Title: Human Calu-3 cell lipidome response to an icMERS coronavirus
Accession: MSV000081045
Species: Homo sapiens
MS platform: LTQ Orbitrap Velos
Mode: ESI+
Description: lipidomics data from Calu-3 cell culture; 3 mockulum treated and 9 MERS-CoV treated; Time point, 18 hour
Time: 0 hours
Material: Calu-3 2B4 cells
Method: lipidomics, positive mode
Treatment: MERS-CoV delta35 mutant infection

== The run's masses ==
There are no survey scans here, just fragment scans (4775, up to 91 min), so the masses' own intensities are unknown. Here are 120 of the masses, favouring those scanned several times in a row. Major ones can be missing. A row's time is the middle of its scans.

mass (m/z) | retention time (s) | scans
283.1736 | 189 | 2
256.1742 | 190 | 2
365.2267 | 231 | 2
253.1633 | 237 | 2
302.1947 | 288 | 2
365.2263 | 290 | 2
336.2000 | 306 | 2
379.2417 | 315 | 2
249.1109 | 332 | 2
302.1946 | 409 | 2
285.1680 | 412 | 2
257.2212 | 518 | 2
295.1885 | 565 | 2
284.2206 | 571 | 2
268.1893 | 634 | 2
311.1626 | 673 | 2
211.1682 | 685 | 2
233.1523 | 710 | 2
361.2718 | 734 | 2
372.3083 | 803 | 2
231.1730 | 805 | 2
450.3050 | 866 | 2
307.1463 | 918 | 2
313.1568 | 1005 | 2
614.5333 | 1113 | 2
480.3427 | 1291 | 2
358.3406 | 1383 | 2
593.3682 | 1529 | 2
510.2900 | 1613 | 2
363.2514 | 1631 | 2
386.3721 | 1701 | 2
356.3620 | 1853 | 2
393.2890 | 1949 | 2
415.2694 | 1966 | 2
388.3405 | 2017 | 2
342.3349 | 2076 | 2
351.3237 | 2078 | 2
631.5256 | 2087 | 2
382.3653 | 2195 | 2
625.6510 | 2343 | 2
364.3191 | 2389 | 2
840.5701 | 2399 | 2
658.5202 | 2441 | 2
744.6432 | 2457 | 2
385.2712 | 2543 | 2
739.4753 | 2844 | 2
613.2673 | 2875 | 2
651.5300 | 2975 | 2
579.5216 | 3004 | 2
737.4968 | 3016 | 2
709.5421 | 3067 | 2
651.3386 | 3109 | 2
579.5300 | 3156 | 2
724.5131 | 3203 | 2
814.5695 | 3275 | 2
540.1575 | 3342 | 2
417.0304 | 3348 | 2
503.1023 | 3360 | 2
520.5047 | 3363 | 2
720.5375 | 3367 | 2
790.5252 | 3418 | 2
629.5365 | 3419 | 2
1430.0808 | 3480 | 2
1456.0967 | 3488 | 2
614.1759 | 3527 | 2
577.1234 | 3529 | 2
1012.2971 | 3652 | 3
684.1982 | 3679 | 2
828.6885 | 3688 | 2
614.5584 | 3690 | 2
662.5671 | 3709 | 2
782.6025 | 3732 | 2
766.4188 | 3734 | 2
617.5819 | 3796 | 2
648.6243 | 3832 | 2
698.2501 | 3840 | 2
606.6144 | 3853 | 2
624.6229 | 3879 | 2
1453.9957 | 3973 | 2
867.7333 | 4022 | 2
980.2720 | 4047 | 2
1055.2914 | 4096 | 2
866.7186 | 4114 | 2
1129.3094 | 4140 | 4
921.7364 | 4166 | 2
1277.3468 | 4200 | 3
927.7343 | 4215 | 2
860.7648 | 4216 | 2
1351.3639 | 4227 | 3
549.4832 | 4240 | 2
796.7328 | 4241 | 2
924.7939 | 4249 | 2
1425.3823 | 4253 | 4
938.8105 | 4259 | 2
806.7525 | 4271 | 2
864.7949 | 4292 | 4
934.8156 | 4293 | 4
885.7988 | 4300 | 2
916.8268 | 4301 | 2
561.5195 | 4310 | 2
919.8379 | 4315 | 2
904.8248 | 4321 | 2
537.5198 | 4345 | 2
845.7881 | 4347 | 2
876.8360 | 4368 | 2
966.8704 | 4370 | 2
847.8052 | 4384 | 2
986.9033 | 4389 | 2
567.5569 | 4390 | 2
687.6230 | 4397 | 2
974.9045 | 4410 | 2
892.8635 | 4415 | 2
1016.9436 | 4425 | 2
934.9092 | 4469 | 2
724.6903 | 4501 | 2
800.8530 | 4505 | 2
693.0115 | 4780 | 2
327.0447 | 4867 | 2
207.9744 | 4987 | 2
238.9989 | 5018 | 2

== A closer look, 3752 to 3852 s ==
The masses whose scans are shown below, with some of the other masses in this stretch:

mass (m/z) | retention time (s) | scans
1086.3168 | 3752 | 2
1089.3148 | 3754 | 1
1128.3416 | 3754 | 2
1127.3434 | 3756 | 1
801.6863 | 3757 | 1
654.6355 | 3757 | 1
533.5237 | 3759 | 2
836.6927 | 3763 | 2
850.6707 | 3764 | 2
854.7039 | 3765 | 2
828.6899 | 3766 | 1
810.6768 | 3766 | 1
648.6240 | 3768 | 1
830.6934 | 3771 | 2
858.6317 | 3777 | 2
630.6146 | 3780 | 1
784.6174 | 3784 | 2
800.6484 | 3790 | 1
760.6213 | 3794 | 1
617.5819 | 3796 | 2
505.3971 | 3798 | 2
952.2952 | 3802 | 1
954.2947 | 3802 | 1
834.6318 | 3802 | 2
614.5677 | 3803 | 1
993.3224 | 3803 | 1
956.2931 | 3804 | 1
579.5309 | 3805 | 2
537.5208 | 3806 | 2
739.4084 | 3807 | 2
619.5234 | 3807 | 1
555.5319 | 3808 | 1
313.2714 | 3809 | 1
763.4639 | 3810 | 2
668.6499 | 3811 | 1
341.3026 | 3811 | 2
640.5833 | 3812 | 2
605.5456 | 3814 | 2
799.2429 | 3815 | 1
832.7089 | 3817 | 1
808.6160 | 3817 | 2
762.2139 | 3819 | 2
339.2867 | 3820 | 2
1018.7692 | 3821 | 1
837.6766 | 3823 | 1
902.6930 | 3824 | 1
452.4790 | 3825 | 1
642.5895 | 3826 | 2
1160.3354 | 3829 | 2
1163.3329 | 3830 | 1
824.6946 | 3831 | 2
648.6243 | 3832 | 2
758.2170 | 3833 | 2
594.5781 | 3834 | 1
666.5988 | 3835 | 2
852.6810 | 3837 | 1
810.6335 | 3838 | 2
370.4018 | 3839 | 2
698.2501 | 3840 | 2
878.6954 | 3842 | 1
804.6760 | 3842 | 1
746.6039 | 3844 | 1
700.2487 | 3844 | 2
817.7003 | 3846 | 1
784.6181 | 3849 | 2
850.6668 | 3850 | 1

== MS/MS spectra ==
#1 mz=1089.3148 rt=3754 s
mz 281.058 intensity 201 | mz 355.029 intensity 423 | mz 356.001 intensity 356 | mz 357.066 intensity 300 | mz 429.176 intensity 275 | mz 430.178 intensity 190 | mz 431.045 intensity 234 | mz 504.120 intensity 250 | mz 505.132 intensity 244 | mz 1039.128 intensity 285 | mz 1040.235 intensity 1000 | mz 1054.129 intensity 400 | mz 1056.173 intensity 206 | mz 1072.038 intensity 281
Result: Tentative composition C54H57O24+.
Assigned peaks: 505.132 C24H25O12+ | 504.120 C31H20O7+• | 431.045 C16H15O14+ | 430.178 C27H26O5+• | 429.176 C20H29O10+ | 357.066 C11H17O13+ | 356.001 C13H8O12+• | 355.029 C14H11O11+

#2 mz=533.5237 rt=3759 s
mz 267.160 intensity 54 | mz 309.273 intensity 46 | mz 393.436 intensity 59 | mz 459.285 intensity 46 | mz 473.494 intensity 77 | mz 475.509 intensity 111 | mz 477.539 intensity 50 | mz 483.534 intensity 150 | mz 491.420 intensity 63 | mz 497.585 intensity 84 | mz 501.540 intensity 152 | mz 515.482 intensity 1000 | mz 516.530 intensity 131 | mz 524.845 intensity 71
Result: Composition C36H69O2+; not identified further. A better scan would help confirm this.

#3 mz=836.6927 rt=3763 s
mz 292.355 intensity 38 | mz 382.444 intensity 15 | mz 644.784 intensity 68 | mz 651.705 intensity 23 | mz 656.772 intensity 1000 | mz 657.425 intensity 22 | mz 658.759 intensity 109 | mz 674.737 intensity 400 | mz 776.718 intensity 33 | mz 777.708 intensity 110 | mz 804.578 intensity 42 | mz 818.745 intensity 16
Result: Tentative composition C50H94NO8+. A better scan would help confirm this. Much of the strong signal is not assigned to this ion.

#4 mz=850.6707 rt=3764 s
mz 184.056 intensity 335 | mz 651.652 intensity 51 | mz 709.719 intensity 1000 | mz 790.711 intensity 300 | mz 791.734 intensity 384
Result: Tentative composition C48H93NNaO9+. This ion alone may not settle the call.

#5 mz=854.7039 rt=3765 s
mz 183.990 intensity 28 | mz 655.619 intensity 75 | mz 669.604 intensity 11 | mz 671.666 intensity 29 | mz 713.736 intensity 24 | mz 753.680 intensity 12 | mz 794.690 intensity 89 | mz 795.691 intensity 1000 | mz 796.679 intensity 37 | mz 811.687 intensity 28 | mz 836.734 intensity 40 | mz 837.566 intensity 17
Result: Tentative composition C50H96NO9+. This ion alone may not settle the call.
Assigned peaks: 655.619 C41H83O5+

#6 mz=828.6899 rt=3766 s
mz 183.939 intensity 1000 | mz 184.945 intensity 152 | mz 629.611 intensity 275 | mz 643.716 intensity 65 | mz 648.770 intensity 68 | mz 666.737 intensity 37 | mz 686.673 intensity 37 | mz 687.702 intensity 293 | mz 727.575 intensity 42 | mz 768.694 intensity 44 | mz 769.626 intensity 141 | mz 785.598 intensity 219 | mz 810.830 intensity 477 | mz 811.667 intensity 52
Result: Tentative composition C48H94NO9+. A better scan would help confirm this. Much of the strong signal is not assigned to this ion.

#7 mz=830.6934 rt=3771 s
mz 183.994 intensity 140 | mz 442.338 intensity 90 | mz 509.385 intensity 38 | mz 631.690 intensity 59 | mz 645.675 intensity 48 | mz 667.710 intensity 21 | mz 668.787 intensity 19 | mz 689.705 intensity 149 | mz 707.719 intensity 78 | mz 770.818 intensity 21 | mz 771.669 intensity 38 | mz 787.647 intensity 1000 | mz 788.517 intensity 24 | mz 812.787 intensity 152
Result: Composition C48H97NO7P+; not identified further. A better scan would help confirm this.

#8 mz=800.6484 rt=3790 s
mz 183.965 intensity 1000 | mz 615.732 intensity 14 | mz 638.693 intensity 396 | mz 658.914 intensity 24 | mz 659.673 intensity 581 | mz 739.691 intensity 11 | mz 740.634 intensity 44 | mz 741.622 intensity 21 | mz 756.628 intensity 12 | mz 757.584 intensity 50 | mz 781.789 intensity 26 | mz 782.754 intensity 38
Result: Tentative composition C46H91NO7P+. A better scan would help confirm this.

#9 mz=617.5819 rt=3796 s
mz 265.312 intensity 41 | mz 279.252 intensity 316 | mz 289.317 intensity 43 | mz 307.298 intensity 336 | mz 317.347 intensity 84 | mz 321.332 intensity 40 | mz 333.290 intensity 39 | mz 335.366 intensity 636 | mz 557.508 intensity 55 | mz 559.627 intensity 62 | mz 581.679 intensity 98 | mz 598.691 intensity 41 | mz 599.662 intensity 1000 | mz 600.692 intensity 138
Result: Tentative composition C41H77O3+. A better scan would help confirm this.

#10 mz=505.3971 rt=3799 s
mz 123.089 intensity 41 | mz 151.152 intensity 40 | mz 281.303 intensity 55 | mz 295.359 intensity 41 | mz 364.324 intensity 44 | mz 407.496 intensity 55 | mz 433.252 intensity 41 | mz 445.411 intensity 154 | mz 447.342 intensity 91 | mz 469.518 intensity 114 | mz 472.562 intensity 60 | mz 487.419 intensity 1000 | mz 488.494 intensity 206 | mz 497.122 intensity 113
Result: Tentative composition C30H53N2O4+. A better scan would help confirm this.

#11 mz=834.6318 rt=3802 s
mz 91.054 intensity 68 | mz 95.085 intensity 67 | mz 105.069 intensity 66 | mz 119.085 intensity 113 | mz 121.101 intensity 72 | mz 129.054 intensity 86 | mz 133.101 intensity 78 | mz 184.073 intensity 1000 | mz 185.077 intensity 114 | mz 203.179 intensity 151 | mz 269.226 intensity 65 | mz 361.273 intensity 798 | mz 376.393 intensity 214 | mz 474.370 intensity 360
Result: Composition C49H89NO7P+; not identified further. Likely class: Glycerophospholipids.
Assigned peaks: 474.370 C26H53NO4P+ | 376.393 C26H50N+ | 361.273 C23H37O3+ | 269.226 C20H29+ | 203.179 C15H23+ | 184.073 C5H15NO4P+ | 133.101 C10H13+ | 129.054 C6H9O3+ | 121.101 C9H13+ | 119.085 C9H11+ | 105.069 C8H9+ | 95.085 C7H11+ | 91.054 C7H7+

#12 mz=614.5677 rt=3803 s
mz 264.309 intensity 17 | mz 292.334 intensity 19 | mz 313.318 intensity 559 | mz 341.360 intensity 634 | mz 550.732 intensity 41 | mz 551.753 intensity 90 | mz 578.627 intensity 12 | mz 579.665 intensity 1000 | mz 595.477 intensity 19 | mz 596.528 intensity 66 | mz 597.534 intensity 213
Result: Tentative composition C37H76NO5+. A better scan would help confirm this. Much of the strong signal is not assigned to this ion.

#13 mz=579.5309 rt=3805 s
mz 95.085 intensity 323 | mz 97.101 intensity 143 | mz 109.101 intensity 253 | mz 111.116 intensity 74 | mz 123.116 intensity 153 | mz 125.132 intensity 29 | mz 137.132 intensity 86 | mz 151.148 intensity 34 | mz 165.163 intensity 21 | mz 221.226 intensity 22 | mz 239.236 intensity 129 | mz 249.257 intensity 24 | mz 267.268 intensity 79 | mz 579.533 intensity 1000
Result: Tentative composition C37H71O4+.
Assigned peaks: 579.533 C37H71O4+ precursor | 267.268 C18H35O+ | 249.257 C18H33+ | 239.236 C16H31O+ | 221.226 C16H29+ | 165.163 C12H21+ | 151.148 C11H19+ | 137.132 C10H17+ | 125.132 C9H17+ | 123.116 C9H15+ | 111.116 C8H15+ | 109.101 C8H13+ | 97.101 C7H13+ | 95.085 C7H11+

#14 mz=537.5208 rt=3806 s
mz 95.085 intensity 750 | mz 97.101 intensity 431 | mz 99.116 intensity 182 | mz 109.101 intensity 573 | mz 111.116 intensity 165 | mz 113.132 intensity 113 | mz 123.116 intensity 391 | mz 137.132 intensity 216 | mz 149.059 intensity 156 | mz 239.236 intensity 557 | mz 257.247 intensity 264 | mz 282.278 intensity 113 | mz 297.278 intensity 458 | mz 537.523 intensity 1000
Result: Tentative composition C35H69O3+. This ion alone may not settle the call.
Assigned peaks: 537.523 C35H69O3+ precursor | 297.278 C19H37O2+ | 257.247 C16H33O2+ | 239.236 C16H31O+ | 137.132 C10H17+ | 123.116 C9H15+ | 113.132 C8H17+ | 111.116 C8H15+ | 109.101 C8H13+ | 99.116 C7H15+ | 97.101 C7H13+ | 95.085 C7H11+

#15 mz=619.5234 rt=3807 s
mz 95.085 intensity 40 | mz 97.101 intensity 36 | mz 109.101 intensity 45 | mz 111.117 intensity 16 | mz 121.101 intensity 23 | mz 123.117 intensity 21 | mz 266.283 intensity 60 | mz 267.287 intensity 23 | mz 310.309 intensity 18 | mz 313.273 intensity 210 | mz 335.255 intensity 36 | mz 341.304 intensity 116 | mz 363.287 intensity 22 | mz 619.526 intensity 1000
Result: Ion C37H72NaO5+, likely [M+Na]+ of C37H72O5; structure open. Likely class: Glycerolipids.
Assigned peaks: 619.526 C37H72NaO5+ precursor | 363.287 C21H40NaO3+ | 341.304 C21H41O3+ | 335.255 C19H36NaO3+ | 313.273 C19H37O3+ | 123.117 C9H15+ | 121.101 C9H13+ | 111.117 C8H15+ | 109.101 C8H13+ | 97.101 C7H13+ | 95.085 C7H11+

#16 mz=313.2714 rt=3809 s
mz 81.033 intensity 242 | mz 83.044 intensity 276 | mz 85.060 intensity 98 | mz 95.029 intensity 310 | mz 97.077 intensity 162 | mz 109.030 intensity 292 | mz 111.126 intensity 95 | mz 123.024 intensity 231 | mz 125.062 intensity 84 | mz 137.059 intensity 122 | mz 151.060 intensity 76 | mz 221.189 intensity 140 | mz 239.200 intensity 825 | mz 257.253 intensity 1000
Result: Tentative composition C19H37O3+. A better scan would help confirm this. Much of the strong signal is not assigned to this ion.

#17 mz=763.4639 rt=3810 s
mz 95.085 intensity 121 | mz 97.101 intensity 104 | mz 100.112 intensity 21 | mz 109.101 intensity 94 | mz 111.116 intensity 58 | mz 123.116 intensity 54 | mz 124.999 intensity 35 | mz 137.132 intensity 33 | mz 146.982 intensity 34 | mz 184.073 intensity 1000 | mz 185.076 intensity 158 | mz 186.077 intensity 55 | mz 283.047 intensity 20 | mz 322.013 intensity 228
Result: Low-mass fragments fit 123.116 C9H15+, 111.116 C8H15+, 109.101 C8H13+, 97.101 C7H13+, 95.085 C7H11+.

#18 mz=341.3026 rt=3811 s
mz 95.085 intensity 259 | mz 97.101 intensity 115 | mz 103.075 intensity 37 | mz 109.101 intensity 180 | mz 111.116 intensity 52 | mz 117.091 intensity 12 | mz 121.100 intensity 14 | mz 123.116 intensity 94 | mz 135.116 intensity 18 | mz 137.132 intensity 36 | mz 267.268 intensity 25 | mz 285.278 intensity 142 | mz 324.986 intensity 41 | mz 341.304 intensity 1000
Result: Tentatively the lipid MG 18:0 (C21H42O4, [M+H-H2O]+).
Assigned peaks: 341.304 C21H41O3+ precursor | 285.278 C18H37O2+ (C3H4O lost) | 267.268 C18H35O+ (C3H6O2 lost) | 137.132 C10H17+ | 135.116 C10H15+ | 123.116 C9H15+ | 121.100 C9H13+ | 117.091 C6H13O2+ | 111.116 C8H15+ | 109.101 C8H13+ | 103.075 C5H11O2+ | 97.101 C7H13+ | 95.085 C7H11+

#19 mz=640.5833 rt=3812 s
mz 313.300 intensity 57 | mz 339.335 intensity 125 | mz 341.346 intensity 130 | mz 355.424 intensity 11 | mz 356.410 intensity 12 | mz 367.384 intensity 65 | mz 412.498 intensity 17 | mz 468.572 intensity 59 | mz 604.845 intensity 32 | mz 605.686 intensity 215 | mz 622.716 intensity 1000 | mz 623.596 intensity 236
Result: Tentative composition C39H78NO5+. Much of the strong signal is not assigned to this ion.

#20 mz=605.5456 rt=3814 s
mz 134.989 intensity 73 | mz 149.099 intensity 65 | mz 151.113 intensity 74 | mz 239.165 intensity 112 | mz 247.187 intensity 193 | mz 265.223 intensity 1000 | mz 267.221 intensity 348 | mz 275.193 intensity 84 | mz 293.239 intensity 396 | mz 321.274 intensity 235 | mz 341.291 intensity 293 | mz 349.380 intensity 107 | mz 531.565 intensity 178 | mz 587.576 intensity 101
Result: Composition C39H73O4+; not identified further. A better scan would help confirm this.

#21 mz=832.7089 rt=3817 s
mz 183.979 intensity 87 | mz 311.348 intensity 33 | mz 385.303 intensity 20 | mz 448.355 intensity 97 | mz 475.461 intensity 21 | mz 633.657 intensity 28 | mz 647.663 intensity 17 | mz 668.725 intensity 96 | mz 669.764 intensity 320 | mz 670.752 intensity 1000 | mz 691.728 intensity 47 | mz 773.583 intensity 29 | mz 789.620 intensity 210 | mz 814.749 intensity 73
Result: Tentative composition C48H96NO9+. What was isolated is the M+2 isotope of that ion.

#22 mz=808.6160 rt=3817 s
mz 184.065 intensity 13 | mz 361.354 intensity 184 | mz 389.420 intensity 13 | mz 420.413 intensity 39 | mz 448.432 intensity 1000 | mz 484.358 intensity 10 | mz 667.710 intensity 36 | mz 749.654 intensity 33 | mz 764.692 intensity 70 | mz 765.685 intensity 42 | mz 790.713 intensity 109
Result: Composition C47H87NO7P+; not identified further. A better scan would help confirm this.

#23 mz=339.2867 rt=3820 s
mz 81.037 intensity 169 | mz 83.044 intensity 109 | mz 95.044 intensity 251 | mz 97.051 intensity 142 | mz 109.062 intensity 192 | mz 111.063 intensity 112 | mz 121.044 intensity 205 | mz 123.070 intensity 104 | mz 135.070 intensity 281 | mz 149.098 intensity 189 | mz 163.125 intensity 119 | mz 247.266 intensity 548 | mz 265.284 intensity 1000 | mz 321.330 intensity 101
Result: Tentative composition C21H39O3+. A better scan would help confirm this. Much of the strong signal is not assigned to this ion.

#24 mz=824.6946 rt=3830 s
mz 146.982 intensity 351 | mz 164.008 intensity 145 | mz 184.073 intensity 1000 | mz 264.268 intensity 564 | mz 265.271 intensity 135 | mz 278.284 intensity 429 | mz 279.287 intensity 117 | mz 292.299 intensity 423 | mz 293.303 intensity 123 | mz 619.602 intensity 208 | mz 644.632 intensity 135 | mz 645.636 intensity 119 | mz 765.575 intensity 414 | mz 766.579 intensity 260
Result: Lipid: HexCer 43:2;O2 (C49H93NO8, [M+H]+). Sum composition; the individual chains are not resolved.
Assigned peaks: 644.632 C43H82NO2+ | 619.602 C41H79O3+ | 292.299 C20H38N+ | 278.284 C19H36N+ | 264.268 C18H34N+

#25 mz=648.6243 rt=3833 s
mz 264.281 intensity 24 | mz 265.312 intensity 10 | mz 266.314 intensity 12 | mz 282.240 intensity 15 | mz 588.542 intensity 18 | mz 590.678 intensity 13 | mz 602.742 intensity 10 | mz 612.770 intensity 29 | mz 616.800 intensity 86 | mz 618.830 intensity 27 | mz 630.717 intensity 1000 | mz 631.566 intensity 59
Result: Composition C42H82NO3+; not identified further. A better scan would help confirm this. Much of the strong signal is not assigned to this ion.

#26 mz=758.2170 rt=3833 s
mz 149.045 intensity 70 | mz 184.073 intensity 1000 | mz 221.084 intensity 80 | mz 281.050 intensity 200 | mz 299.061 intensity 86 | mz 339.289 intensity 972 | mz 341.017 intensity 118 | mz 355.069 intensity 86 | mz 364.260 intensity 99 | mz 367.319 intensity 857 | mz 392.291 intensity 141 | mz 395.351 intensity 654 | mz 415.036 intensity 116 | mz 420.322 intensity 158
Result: Reads as siloxane background ion. A better scan would help confirm this.

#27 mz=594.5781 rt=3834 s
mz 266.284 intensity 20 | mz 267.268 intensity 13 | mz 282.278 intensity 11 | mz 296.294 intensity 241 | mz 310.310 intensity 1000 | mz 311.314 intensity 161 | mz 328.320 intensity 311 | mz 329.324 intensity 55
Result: Ion C38H76NO3+, likely [M+H]+ of C38H75NO3; structure open. Likely class: Fatty Acyls.
Assigned peaks: 328.320 C20H42NO2+ | 310.310 C20H40NO+ | 296.294 C19H38NO+
Candidates for C38H75NO3 [M+H]+, with the chance of each: 2-(octadecanoylamino)ethyl octadecanoate, CCCCCCCCCCCCCCCCCC(=O)NCCOC(=O)CCCCCCCCCCCCCCCCC: 0.18 | N-(2-hydroxyethyl)-N-octadecanoyloctadecanamide, CCCCCCCCCCCCCCCCCC(=O)N(CCO)C(=O)CCCCCCCCCCCCCCCCC: 0.03 | other: 0.79

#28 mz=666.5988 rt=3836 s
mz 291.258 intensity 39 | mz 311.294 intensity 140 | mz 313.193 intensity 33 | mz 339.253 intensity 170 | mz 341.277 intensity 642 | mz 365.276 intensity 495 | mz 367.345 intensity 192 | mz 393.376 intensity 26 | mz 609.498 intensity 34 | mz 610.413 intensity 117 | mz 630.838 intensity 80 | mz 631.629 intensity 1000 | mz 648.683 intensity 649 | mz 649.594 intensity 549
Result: Tentative composition C41H80NO5+. Much of the strong signal is not assigned to this ion.

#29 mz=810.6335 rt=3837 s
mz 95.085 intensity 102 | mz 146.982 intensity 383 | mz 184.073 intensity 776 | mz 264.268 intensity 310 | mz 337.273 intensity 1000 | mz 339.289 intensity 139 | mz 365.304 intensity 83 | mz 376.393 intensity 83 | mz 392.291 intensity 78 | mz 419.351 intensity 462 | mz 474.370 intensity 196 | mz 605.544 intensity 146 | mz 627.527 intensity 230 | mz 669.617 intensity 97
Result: Tentative composition C47H89NO7P+.
Assigned peaks: 669.617 C45H81O3+ | 474.370 C26H53NO4P+ | 419.351 C27H47O3+ | 392.291 C20H43NO4P+ | 376.393 C26H50N+ | 365.304 C23H41O3+ | 339.289 C21H39O3+ | 337.273 C21H37O3+ | 264.268 C18H34N+ | 184.073 C5H15NO4P+ | 95.085 C7H11+

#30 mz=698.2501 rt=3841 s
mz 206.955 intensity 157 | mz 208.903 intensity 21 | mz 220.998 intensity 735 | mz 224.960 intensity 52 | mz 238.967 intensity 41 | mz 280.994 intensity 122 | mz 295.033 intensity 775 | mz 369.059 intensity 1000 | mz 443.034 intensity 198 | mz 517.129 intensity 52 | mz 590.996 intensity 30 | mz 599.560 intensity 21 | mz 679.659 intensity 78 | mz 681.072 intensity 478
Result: Reads as siloxane background ion. A better scan would help confirm this.

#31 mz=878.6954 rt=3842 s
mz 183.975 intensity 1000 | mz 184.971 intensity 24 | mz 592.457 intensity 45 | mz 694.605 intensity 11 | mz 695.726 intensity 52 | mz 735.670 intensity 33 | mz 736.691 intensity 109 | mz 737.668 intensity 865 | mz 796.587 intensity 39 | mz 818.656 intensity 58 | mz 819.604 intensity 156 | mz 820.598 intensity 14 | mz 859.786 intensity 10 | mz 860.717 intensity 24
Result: Composition C52H97NO7P+; not identified further. Likely class: Glycerophospholipids. This ion alone may not settle the call.

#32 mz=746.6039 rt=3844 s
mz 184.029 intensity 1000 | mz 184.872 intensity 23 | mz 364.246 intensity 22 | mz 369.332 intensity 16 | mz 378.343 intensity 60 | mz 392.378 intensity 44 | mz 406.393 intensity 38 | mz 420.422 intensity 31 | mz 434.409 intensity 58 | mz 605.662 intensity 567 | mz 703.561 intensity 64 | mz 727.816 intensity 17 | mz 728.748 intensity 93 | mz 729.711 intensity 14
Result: Tentative composition C42H85NO7P+. A better scan would help confirm this.
Assigned peaks: 703.561 C40H80O7P+ (C2H5N lost) | 184.029 C8H9O3P+•

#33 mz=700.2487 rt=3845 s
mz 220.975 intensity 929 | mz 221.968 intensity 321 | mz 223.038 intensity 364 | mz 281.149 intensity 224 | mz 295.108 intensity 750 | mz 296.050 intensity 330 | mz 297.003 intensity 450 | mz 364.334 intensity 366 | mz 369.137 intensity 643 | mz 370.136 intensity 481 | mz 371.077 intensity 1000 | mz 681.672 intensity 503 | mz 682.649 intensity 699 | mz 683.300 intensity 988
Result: Reads as siloxane background ion. A better scan would help confirm this.

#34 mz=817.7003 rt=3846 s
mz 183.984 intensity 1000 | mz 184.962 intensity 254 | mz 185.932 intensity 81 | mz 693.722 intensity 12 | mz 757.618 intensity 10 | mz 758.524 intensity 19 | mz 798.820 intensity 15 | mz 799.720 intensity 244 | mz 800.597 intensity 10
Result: Tentative composition C47H96N2O6P+. What was isolated is the M+2 isotope of that ion.

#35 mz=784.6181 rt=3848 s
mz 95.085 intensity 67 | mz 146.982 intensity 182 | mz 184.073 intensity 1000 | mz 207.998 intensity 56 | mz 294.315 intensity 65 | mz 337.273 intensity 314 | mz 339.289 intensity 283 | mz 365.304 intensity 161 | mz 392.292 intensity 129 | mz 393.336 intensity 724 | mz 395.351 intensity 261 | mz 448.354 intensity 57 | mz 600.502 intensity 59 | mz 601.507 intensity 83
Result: Composition C45H87NO7P+; not identified further. Likely class: Glycerophospholipids.
Assigned peaks: 448.354 C24H51NO4P+ | 395.351 C25H47O3+ | 393.336 C25H45O3+ | 392.292 C20H43NO4P+ | 365.304 C23H41O3+ | 339.289 C21H39O3+ | 337.273 C21H37O3+ | 294.315 C20H40N+ | 184.073 C5H15NO4P+ | 95.085 C7H11+

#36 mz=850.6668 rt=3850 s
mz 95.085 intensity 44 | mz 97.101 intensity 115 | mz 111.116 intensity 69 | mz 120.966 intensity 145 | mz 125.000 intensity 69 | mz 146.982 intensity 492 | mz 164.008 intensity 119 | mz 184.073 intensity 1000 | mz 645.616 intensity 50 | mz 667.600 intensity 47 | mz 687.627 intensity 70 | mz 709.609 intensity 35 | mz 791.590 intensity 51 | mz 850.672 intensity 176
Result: Low-mass fragments fit 111.116 C8H15+, 97.101 C7H13+.

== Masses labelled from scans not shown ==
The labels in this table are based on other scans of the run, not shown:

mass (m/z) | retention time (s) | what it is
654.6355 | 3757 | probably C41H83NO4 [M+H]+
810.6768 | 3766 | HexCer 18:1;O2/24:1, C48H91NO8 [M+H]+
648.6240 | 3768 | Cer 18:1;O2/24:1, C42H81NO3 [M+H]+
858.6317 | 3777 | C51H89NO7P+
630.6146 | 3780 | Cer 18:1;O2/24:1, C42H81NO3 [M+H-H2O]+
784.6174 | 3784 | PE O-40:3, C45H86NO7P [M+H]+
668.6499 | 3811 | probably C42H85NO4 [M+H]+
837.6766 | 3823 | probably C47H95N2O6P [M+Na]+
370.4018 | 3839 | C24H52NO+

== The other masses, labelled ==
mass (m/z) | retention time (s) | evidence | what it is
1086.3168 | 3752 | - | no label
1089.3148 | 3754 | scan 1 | tentatively C54H57O24+
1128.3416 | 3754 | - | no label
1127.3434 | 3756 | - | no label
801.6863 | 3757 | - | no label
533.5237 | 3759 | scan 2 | probably C36H69O2+
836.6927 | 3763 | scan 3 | tentatively C50H94NO8+ (the spectrum may be mixed)
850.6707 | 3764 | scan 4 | tentatively C48H93NNaO9+
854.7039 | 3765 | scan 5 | tentatively C50H96NO9+
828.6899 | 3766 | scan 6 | tentatively C48H94NO9+ (the spectrum may be mixed)
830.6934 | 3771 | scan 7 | probably C48H97NO7P+
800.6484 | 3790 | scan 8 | tentatively C46H91NO7P+
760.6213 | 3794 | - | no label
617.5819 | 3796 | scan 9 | tentatively C41H77O3+
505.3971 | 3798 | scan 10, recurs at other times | tentatively C30H53N2O4+ (perhaps background, or a peak's tail)
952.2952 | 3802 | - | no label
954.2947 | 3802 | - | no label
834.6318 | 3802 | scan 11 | C49H89NO7P+
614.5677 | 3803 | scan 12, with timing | probably [M+NH4]+ of the molecule that gives 619.5234 (C37H72O5)
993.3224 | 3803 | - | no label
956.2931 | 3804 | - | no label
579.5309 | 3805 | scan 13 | tentatively C37H71O4+
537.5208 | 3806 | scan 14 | tentatively C35H69O3+
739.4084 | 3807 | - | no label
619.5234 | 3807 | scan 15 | probably C37H72O5 [M+Na]+
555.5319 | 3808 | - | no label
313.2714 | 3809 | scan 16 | tentatively C19H37O3+ (the spectrum may be mixed)
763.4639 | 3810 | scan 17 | no label
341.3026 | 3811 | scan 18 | tentatively MG 18:0, C21H42O4 [M+H-H2O]+
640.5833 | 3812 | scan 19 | tentatively C39H78NO5+ (the spectrum may be mixed)
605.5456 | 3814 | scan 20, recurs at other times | probably C39H73O4+ (perhaps background, or a peak's tail)
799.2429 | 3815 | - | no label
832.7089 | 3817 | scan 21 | perhaps an isotope peak of C48H96NO9+
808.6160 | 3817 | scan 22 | probably C47H87NO7P+
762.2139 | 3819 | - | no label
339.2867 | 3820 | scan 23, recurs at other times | tentatively C21H39O3+ (the spectrum may be mixed) (perhaps background, or a peak's tail)
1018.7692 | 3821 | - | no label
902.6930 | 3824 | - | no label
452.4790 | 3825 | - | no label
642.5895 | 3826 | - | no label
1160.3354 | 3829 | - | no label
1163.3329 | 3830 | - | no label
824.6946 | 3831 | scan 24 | HexCer 43:2;O2, C49H93NO8 [M+H]+
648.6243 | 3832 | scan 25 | probably C42H82NO3+ (the spectrum may be mixed)
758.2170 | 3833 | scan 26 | probably a siloxane background ion
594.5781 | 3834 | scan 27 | probably C38H75NO3 [M+H]+
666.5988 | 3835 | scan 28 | tentatively C41H80NO5+ (the spectrum may be mixed)
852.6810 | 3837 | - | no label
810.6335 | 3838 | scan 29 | tentatively C47H89NO7P+
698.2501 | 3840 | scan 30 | probably a siloxane background ion
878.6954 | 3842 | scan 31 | probably C52H97NO7P+
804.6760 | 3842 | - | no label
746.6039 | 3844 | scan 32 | tentatively C42H85NO7P+
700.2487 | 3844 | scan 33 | probably a siloxane background ion
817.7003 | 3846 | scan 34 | perhaps an isotope peak of C47H96N2O6P+
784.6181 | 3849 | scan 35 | C45H87NO7P+
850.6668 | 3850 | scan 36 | no label

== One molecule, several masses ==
- At 3807 s, 2 masses probably come from one molecule, C37H72O5: 619.5234 [M+Na]+ and 614.5677 [M+NH4]+.